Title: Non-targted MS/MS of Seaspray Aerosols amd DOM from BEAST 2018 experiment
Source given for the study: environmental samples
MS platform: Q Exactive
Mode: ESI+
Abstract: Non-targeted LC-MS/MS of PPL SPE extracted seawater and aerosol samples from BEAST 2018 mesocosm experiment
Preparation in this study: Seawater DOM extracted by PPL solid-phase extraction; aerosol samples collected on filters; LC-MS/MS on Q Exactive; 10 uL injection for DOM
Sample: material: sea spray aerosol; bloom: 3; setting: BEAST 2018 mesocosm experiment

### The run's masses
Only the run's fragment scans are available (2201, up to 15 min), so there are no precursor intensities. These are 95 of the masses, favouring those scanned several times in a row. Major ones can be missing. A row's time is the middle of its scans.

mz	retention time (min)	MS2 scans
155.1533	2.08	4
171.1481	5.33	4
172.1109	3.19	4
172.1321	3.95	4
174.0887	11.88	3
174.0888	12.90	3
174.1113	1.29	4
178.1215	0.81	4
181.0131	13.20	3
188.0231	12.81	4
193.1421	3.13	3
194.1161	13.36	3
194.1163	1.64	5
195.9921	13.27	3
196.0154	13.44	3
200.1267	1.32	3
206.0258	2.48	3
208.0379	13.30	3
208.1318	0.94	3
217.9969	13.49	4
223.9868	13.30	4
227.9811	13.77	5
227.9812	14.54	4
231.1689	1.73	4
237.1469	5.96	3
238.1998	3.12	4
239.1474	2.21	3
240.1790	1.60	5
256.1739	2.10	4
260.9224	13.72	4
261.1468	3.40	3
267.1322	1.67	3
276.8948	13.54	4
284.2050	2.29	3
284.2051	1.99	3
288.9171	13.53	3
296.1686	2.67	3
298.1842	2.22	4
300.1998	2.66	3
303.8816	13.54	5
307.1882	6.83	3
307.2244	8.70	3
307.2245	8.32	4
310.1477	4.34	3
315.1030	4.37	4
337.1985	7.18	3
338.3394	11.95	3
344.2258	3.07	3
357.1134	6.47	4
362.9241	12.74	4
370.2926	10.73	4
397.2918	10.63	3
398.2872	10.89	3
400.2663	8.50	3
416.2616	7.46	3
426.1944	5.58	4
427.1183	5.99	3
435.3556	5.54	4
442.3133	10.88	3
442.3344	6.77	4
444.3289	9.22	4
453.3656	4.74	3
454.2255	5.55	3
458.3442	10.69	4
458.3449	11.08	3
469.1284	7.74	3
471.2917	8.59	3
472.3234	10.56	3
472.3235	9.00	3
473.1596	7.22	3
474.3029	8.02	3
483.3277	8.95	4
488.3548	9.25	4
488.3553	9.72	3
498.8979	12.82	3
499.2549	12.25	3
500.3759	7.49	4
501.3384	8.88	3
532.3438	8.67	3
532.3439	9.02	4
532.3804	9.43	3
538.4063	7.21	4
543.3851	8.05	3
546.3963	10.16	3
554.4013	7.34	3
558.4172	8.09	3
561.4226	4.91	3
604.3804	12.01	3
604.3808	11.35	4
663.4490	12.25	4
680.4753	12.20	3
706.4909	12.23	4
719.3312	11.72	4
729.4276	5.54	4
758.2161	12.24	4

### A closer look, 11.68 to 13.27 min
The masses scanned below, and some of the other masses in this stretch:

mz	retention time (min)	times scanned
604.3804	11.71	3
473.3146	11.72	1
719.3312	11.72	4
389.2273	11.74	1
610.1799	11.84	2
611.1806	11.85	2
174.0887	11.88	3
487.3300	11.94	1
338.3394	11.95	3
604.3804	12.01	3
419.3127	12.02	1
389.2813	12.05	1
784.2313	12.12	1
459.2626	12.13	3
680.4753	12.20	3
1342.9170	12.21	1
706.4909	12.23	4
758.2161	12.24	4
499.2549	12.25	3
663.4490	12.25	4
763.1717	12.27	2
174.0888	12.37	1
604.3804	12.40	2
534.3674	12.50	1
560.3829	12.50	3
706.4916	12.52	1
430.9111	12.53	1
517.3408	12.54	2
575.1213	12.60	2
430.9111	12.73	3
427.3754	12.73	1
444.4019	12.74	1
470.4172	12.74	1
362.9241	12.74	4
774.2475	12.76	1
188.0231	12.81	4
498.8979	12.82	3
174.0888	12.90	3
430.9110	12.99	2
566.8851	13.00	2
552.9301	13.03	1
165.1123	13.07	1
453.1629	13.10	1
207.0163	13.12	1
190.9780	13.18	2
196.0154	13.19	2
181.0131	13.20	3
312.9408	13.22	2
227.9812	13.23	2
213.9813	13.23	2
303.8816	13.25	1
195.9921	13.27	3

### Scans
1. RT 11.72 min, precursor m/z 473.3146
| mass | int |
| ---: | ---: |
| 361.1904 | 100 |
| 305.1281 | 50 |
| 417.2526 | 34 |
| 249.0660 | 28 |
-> Ion C29H46O3P+, likely [M+H]+ of C29H45O3P; structure open. Estimated probability 0.92. Class: Benzene and substituted derivatives.
Fragment ions:
249.0660 C13H14O3P+
305.1281 C17H22O3P+
361.1904 C21H30O3P+
417.2526 C25H38O3P+ loss of C4H8
Ranked candidates for C29H45O3P [M+H]+:
CC(C)(C)c1ccc(OP(C)(=O)Oc2ccc(C(C)(C)C)cc2C(C)(C)C)c(C(C)(C)C)c1: 0.25
bis(2,4-ditert-butylphenyl) methyl phosphite, COP(Oc1ccc(C(C)(C)C)cc1C(C)(C)C)Oc1ccc(C(C)(C)C)cc1C(C)(C)C: 0.14
Cc1cc(C(C)(C)C)c(OP(O)Oc2ccc(C(C)(C)C)cc2C(C)(C)C)c(C(C)(C)C)c1: 0.11
not listed: 0.50

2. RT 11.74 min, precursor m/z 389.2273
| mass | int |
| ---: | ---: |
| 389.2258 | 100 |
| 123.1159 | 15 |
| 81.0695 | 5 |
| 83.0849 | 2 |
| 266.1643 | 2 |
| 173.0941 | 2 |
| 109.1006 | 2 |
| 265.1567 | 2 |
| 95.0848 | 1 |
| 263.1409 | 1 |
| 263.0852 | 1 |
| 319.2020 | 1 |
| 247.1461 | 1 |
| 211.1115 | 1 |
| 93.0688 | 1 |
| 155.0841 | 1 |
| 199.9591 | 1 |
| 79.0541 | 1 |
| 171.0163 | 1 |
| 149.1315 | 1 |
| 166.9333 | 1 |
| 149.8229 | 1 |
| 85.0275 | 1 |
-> Best ion formula, uncertain: C21H34NaO5+. Estimated probability 0.66.
Fragment ions:
79.0541 C6H7+
81.0695 C6H9+
83.0849 C6H11+
85.0275 C4H5O2+
93.0688 C7H9+
95.0848 C7H11+
109.1006 C8H13+
123.1159 C9H15+
149.1315 C11H17+
155.0841 C12H11+
173.0941 C12H13O+
247.1461 C19H19+
265.1567 C19H21O+
266.1643 C19H22O+•
389.2258 C21H34NaO5+ precursor

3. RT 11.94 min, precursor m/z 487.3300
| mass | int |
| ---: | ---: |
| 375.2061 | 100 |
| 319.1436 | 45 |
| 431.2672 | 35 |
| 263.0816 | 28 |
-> Ion C30H48O3P+, likely [M+H]+ of C30H47O3P; structure open. Estimated probability 0.98. Class: Benzene and substituted derivatives.
Fragment ions:
263.0816 C14H16O3P+
319.1436 C18H24O3P+
375.2061 C22H32O3P+
431.2672 C26H40O3P+ loss of C4H8
Ranked candidates for C30H47O3P [M+H]+:
CCP(=O)(Oc1ccc(C(C)(C)C)cc1C(C)(C)C)Oc1ccc(C(C)(C)C)cc1C(C)(C)C (in silico): 0.08
bis(2,4-ditert-butyl-6-methylphenyl) hydrogen phosphite, Cc1cc(C(C)(C)C)cc(C(C)(C)C)c1OP(O)Oc1c(C)cc(C(C)(C)C)cc1C(C)(C)C: 0.06
bis(2,4-ditert-butylphenyl) ethyl phosphite, CCOP(Oc1ccc(C(C)(C)C)cc1C(C)(C)C)Oc1ccc(C(C)(C)C)cc1C(C)(C)C: 0.04
bis(2,6-ditert-butyl-4-methylphenyl) hydrogen phosphite, Cc1cc(C(C)(C)C)c(OP(O)Oc2c(C(C)(C)C)cc(C)cc2C(C)(C)C)c(C(C)(C)C)c1: 0.04
not listed: 0.78

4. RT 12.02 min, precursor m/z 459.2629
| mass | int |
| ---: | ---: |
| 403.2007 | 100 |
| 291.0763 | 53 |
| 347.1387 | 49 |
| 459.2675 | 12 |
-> Best ion formula, uncertain: C27H40O4P+. Estimated probability 0.54.
Fragment ions:
291.0763 C15H16O4P+
347.1387 C19H24O4P+
403.2007 C23H32O4P+ loss of C4H8
459.2675 C27H40O4P+ precursor

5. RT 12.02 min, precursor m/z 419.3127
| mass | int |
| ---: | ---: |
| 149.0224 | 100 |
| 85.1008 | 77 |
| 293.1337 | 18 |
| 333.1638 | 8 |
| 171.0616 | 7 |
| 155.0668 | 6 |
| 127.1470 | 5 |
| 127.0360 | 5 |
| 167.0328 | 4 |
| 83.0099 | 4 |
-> [M+H]+ of C26H42O4; a weak lead is Diisononyl phthalate, CC(C)CCCCCCOC(=O)c1ccccc1C(=O)OCCCCCCC(C)C or something close to it. Estimated probability 0.51.
Fragment ions:
85.1008 C6H13+
127.1470 C9H19+
149.0224 C8H5O3+
167.0328 C8H7O4+

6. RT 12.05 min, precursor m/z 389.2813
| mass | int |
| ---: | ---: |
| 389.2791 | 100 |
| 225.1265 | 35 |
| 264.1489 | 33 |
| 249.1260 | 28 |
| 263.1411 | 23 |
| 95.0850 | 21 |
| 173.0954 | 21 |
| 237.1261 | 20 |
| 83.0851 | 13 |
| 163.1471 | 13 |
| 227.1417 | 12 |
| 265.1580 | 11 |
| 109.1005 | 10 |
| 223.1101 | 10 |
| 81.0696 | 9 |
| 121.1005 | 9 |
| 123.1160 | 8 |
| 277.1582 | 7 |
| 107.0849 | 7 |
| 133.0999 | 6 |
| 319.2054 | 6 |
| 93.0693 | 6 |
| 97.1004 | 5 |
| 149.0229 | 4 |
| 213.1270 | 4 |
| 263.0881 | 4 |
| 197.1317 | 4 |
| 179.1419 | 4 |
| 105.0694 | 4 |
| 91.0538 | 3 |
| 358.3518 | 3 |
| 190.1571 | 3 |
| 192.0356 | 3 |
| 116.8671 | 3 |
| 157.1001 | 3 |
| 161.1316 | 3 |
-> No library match. Ranked ion formulas (unconfirmed): C28H37O+ 0.86. Assuming C28H37O+: fragments: 265.1580 C19H21O+, 263.1411 C19H19O+, 249.1260 C18H17O+, 237.1261 C17H17O+, 227.1417 C16H19O+, 225.1265 C16H17O+, 223.1101 C16H15O+, 213.1270 C15H17O+, 197.1317 C15H17+, 179.1419 C12H19O+, 173.0954 C12H13O+, 163.1471 C12H19+, 161.1316 C12H17+, 157.1001 C12H13+, 133.0999 C10H13+, 123.1160 C9H15+, 121.1005 C9H13+, 109.1005 C8H13+, 107.0849 C8H11+, 105.0694 C8H9+, 97.1004 C7H13+, 95.0850 C7H11+, 93.0693 C7H9+, 91.0538 C7H7+, 83.0851 C6H11+, 81.0696 C6H9+.

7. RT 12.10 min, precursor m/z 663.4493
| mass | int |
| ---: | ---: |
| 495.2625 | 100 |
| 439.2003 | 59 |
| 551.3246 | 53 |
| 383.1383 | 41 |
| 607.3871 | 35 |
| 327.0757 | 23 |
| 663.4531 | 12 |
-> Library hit: Tris(2,4-di-tert-butylphenyl)phosphate; C42H63O4P; [M+H]+; CC(C)(C)c1ccc(OP(=O)(Oc2ccc(C(C)(C)C)cc2C(C)(C)C)Oc2ccc(C(C)(C)C)cc2C(C)(C)C)c(C(C)(C)C)c1.
Fragment ions:
383.1383 C22H24O4P+
439.2003 C26H32O4P+
495.2625 C30H40O4P+
551.3246 C34H48O4P+
607.3871 C38H56O4P+ loss of C4H8
663.4531 C42H64O4P+ precursor

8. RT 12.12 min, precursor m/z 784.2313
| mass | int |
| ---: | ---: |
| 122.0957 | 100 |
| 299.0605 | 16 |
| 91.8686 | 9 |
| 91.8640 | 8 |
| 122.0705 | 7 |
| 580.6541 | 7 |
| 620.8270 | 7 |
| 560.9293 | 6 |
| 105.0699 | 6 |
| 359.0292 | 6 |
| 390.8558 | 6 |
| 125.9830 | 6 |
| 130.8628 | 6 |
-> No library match. No formula scored well. Small ions: 122.0957 C8H12N+, 122.0705 C6H8N3+.

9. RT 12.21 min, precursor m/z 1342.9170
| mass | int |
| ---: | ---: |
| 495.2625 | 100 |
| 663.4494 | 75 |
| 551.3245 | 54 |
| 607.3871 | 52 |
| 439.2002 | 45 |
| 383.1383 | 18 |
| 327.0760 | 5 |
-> Elutes with scan 7, and the two masses fit one molecule, C42H63O4P, as [M+H]+ there and [2M+NH4]+ here. So this ion is probably C84H130NO8P2+.

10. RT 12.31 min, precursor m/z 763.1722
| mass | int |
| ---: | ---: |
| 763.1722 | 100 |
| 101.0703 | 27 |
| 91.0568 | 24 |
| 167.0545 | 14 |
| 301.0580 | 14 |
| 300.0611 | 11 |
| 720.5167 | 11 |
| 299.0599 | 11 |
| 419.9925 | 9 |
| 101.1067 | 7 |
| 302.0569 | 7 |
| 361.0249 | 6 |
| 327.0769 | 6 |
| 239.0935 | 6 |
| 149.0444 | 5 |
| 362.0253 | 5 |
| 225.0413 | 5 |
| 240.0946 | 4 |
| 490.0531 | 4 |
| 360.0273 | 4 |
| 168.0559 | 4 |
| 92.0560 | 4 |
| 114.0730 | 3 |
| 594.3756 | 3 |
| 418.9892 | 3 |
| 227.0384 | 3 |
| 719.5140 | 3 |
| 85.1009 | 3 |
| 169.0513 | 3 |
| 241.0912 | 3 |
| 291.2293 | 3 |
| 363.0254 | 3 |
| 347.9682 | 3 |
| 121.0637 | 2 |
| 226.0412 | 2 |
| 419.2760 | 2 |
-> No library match. No formula scored well. Small ions: 121.0637 C8H9O+, 101.1067 C5H13N2+, 101.0703 C4H9N2O+, 85.1009 C6H13+.

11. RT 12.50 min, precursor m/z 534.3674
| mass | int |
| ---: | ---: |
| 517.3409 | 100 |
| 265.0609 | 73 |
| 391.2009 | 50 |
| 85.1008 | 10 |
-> Best ion formula, uncertain: C31H53NO4P+. Estimated probability 0.68.
Fragment ions:
85.1008 C6H13+
265.0609 C13H14O4P+
391.2009 C22H32O4P+
517.3409 C31H50O4P+ loss of NH3

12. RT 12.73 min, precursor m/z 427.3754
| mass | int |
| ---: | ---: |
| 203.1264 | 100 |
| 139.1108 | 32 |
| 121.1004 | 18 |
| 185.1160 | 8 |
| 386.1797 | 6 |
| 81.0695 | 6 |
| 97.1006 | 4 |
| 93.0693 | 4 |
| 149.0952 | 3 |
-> Ion C26H51O4+, likely [M+H]+ of C26H50O4; structure open. Estimated probability 0.99. Class: Fatty Acyls.
Fragment ions:
81.0695 C6H9+
121.1004 C9H13+
139.1108 C9H15O+
185.1160 C10H17O3+
203.1264 C10H19O4+
Ranked candidates for C26H50O4 [M+H]+:
bis (2ethylhexyl) sebacate, CCCCC(CC)COC(=O)CCCCCCCCC(=O)OCC(CC)CCCC: 0.23
Dioctyl sebacate, CCCCCCCCOC(=O)CCCCCCCCC(=O)OCCCCCCCC: 0.09
10-O-(2-ethylhexyl) 1-O-octyl decanedioate, CCCCCCCCOC(=O)CCCCCCCCC(=O)OCC(CC)CCCC: 0.05
bis(6-methylheptyl) decanedioate, CC(C)CCCCCOC(=O)CCCCCCCCC(=O)OCCCCCC(C)C: 0.04
not listed: 0.59

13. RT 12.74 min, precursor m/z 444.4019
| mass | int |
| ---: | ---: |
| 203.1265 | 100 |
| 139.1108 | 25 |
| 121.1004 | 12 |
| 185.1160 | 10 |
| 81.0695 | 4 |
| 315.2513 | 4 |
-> Comes out with scan 12, and together they fit one molecule, C26H50O4, as [M+H]+ there and [M+NH4]+ here. That would make the ion C26H54NO4+.
Fragment ions:
81.0695 C6H9+
121.1004 C9H13+
139.1108 C9H15O+
185.1160 C10H17O3+
203.1265 C10H19O4+

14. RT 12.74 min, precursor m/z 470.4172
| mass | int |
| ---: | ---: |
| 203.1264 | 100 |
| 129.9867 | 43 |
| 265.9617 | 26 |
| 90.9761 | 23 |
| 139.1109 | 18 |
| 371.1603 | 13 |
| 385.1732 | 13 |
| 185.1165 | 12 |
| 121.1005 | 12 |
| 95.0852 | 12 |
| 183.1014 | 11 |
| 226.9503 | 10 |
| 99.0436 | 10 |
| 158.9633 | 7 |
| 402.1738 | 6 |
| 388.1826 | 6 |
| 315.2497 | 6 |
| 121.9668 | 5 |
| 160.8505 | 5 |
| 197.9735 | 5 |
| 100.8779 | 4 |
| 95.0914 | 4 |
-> Ion C28H56NO4+, likely [M+NH4]+ of C28H52O4; structure open. Estimated probability 0.93.
Fragment ions:
95.0852 C7H11+
99.0436 C5H7O2+
121.1005 C9H13+
139.1109 C9H15O+
185.1165 C10H17O3+
203.1264 C10H19O4+
315.2497 C18H35O4+
Ranked candidates for C28H52O4 [M+NH4]+:
10-[(Z)-octadec-9-enoxy]-10-oxodecanoic acid, CCCCCCCCC=CCCCCCCCCOC(=O)CCCCCCCCC(=O)O: 0.08
10-O-[(E)-dec-4-enyl] 1-O-octyl decanedioate, CCCCCC=CCCCOC(=O)CCCCCCCCC(=O)OCCCCCCCC: 0.07
not listed: 0.85

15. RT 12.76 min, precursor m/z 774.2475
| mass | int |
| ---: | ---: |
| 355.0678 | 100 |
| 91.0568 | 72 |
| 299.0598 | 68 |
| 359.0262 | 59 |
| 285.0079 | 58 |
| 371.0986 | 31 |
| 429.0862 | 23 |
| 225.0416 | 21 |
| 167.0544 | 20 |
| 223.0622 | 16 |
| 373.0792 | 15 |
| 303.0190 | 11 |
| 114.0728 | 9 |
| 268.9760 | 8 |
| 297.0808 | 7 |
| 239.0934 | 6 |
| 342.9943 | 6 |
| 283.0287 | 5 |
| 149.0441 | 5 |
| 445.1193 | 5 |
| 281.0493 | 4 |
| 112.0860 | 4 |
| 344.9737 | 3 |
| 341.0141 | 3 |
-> Likely siloxane background ion. Estimated probability 0.95.

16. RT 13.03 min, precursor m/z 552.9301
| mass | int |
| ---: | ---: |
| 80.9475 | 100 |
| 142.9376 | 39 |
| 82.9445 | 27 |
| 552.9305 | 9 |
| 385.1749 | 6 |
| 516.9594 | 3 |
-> Likely inorganic or metal-containing ion. Estimated probability 0.80.

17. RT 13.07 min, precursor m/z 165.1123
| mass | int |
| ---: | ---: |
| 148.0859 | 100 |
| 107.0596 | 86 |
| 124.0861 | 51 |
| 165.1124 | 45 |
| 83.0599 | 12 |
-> The ion is C8H13N4+. Estimated probability 1.00.
Fragment ions:
83.0599 C4H7N2+ loss of C4H6N2
107.0596 C6H7N2+ loss of C2H6N2
124.0861 C6H10N3+ loss of C2H3N
148.0859 C8H10N3+ loss of NH3
165.1124 C8H13N4+ precursor

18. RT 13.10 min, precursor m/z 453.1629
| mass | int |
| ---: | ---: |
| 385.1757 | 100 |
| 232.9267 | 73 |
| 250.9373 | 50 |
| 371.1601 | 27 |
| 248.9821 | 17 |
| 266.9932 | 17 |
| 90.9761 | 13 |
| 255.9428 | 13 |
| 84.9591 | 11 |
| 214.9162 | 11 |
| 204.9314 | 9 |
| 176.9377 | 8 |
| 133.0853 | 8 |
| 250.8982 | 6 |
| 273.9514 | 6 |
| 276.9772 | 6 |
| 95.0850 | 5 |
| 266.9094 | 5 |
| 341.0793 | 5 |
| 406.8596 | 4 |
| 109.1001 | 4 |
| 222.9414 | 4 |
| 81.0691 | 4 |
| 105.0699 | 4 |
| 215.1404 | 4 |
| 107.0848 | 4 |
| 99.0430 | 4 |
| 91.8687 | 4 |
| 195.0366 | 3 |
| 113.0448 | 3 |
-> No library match. No formula scored well. Small ions: 133.0853 C6H13O3+, 95.0850 C7H11+.

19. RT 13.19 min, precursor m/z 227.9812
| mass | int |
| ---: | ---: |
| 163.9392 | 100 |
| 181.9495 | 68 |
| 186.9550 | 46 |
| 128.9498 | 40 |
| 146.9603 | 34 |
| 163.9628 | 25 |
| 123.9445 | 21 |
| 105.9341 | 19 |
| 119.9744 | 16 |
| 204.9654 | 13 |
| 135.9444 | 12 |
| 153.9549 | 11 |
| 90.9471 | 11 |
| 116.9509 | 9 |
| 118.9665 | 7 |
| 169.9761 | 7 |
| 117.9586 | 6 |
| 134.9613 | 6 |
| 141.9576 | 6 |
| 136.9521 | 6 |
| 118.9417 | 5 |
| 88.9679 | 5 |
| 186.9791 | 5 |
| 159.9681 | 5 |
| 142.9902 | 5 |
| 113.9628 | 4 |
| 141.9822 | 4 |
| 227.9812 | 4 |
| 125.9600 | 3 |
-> Likely inorganic or metal-containing ion. Estimated probability 0.80.

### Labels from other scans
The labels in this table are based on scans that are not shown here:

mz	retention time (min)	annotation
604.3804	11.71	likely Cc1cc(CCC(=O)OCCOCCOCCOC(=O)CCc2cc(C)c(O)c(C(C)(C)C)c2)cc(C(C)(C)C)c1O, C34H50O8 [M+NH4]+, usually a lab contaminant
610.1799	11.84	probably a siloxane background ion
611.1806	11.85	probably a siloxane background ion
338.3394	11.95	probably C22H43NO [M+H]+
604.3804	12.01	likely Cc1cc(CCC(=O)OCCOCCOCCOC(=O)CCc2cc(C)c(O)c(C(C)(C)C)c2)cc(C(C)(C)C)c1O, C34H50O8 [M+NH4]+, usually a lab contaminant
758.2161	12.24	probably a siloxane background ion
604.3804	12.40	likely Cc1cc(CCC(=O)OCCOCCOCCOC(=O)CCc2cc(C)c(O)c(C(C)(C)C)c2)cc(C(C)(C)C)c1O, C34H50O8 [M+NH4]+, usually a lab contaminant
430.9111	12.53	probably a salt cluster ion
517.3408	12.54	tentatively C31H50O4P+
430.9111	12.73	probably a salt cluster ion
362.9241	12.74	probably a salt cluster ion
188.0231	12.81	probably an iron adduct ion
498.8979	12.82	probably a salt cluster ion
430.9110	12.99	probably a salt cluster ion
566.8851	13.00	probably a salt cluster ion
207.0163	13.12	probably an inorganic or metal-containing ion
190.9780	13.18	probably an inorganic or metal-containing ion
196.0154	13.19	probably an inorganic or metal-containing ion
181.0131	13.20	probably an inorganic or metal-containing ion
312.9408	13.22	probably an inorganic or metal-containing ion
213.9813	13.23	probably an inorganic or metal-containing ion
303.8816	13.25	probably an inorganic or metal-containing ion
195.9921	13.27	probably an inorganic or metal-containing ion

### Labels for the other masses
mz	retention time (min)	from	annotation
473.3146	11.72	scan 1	probably C29H45O3P [M+H]+
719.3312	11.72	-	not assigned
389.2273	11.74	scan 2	tentatively C21H34NaO5+
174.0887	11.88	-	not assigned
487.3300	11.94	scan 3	probably C30H47O3P [M+H]+
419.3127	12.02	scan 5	tentatively Diisononyl phthalate or an isomer, C26H42O4 [M+H]+, usually a lab contaminant
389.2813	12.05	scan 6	not assigned
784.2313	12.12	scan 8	not assigned
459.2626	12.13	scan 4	tentatively C27H40O4P+
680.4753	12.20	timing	probably [M+NH4]+ of the molecule that gives 663.4490 (putatively Tris(2,4-di-tert-butylphenyl)phosphate), usually a lab contaminant
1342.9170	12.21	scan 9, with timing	probably [2M+NH4]+ of the molecule that gives 663.4490 (putatively Tris(2,4-di-tert-butylphenyl)phosphate), usually a lab contaminant
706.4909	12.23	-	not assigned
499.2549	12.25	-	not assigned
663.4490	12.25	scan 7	putatively Tris(2,4-di-tert-butylphenyl)phosphate, C42H63O4P [M+H]+, usually a lab contaminant
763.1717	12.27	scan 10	not assigned
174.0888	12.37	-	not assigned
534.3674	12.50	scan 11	tentatively C31H53NO4P+
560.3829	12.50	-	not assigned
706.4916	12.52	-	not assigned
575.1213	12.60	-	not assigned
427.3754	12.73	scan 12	probably C26H50O4 [M+H]+
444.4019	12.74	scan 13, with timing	probably [M+NH4]+ of the molecule that gives 427.3754 (C26H50O4)
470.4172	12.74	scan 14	probably C28H52O4 [M+NH4]+
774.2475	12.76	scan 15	probably a siloxane background ion
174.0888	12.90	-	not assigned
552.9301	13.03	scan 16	probably an inorganic or metal-containing ion
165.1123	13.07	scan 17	C8H13N4+
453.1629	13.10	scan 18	not assigned
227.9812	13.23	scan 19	probably an inorganic or metal-containing ion

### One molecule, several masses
- At 12.25 min, 3 masses probably come from one molecule, putatively Tris(2,4-di-tert-butylphenyl)phosphate (C42H63O4P), usually a lab contaminant: 663.4490 [M+H]+, 680.4753 [M+NH4]+ and 1342.9170 [2M+NH4]+.
- At 12.73 min, 2 masses probably come from one molecule, C26H50O4: 427.3754 [M+H]+ and 444.4019 [M+NH4]+.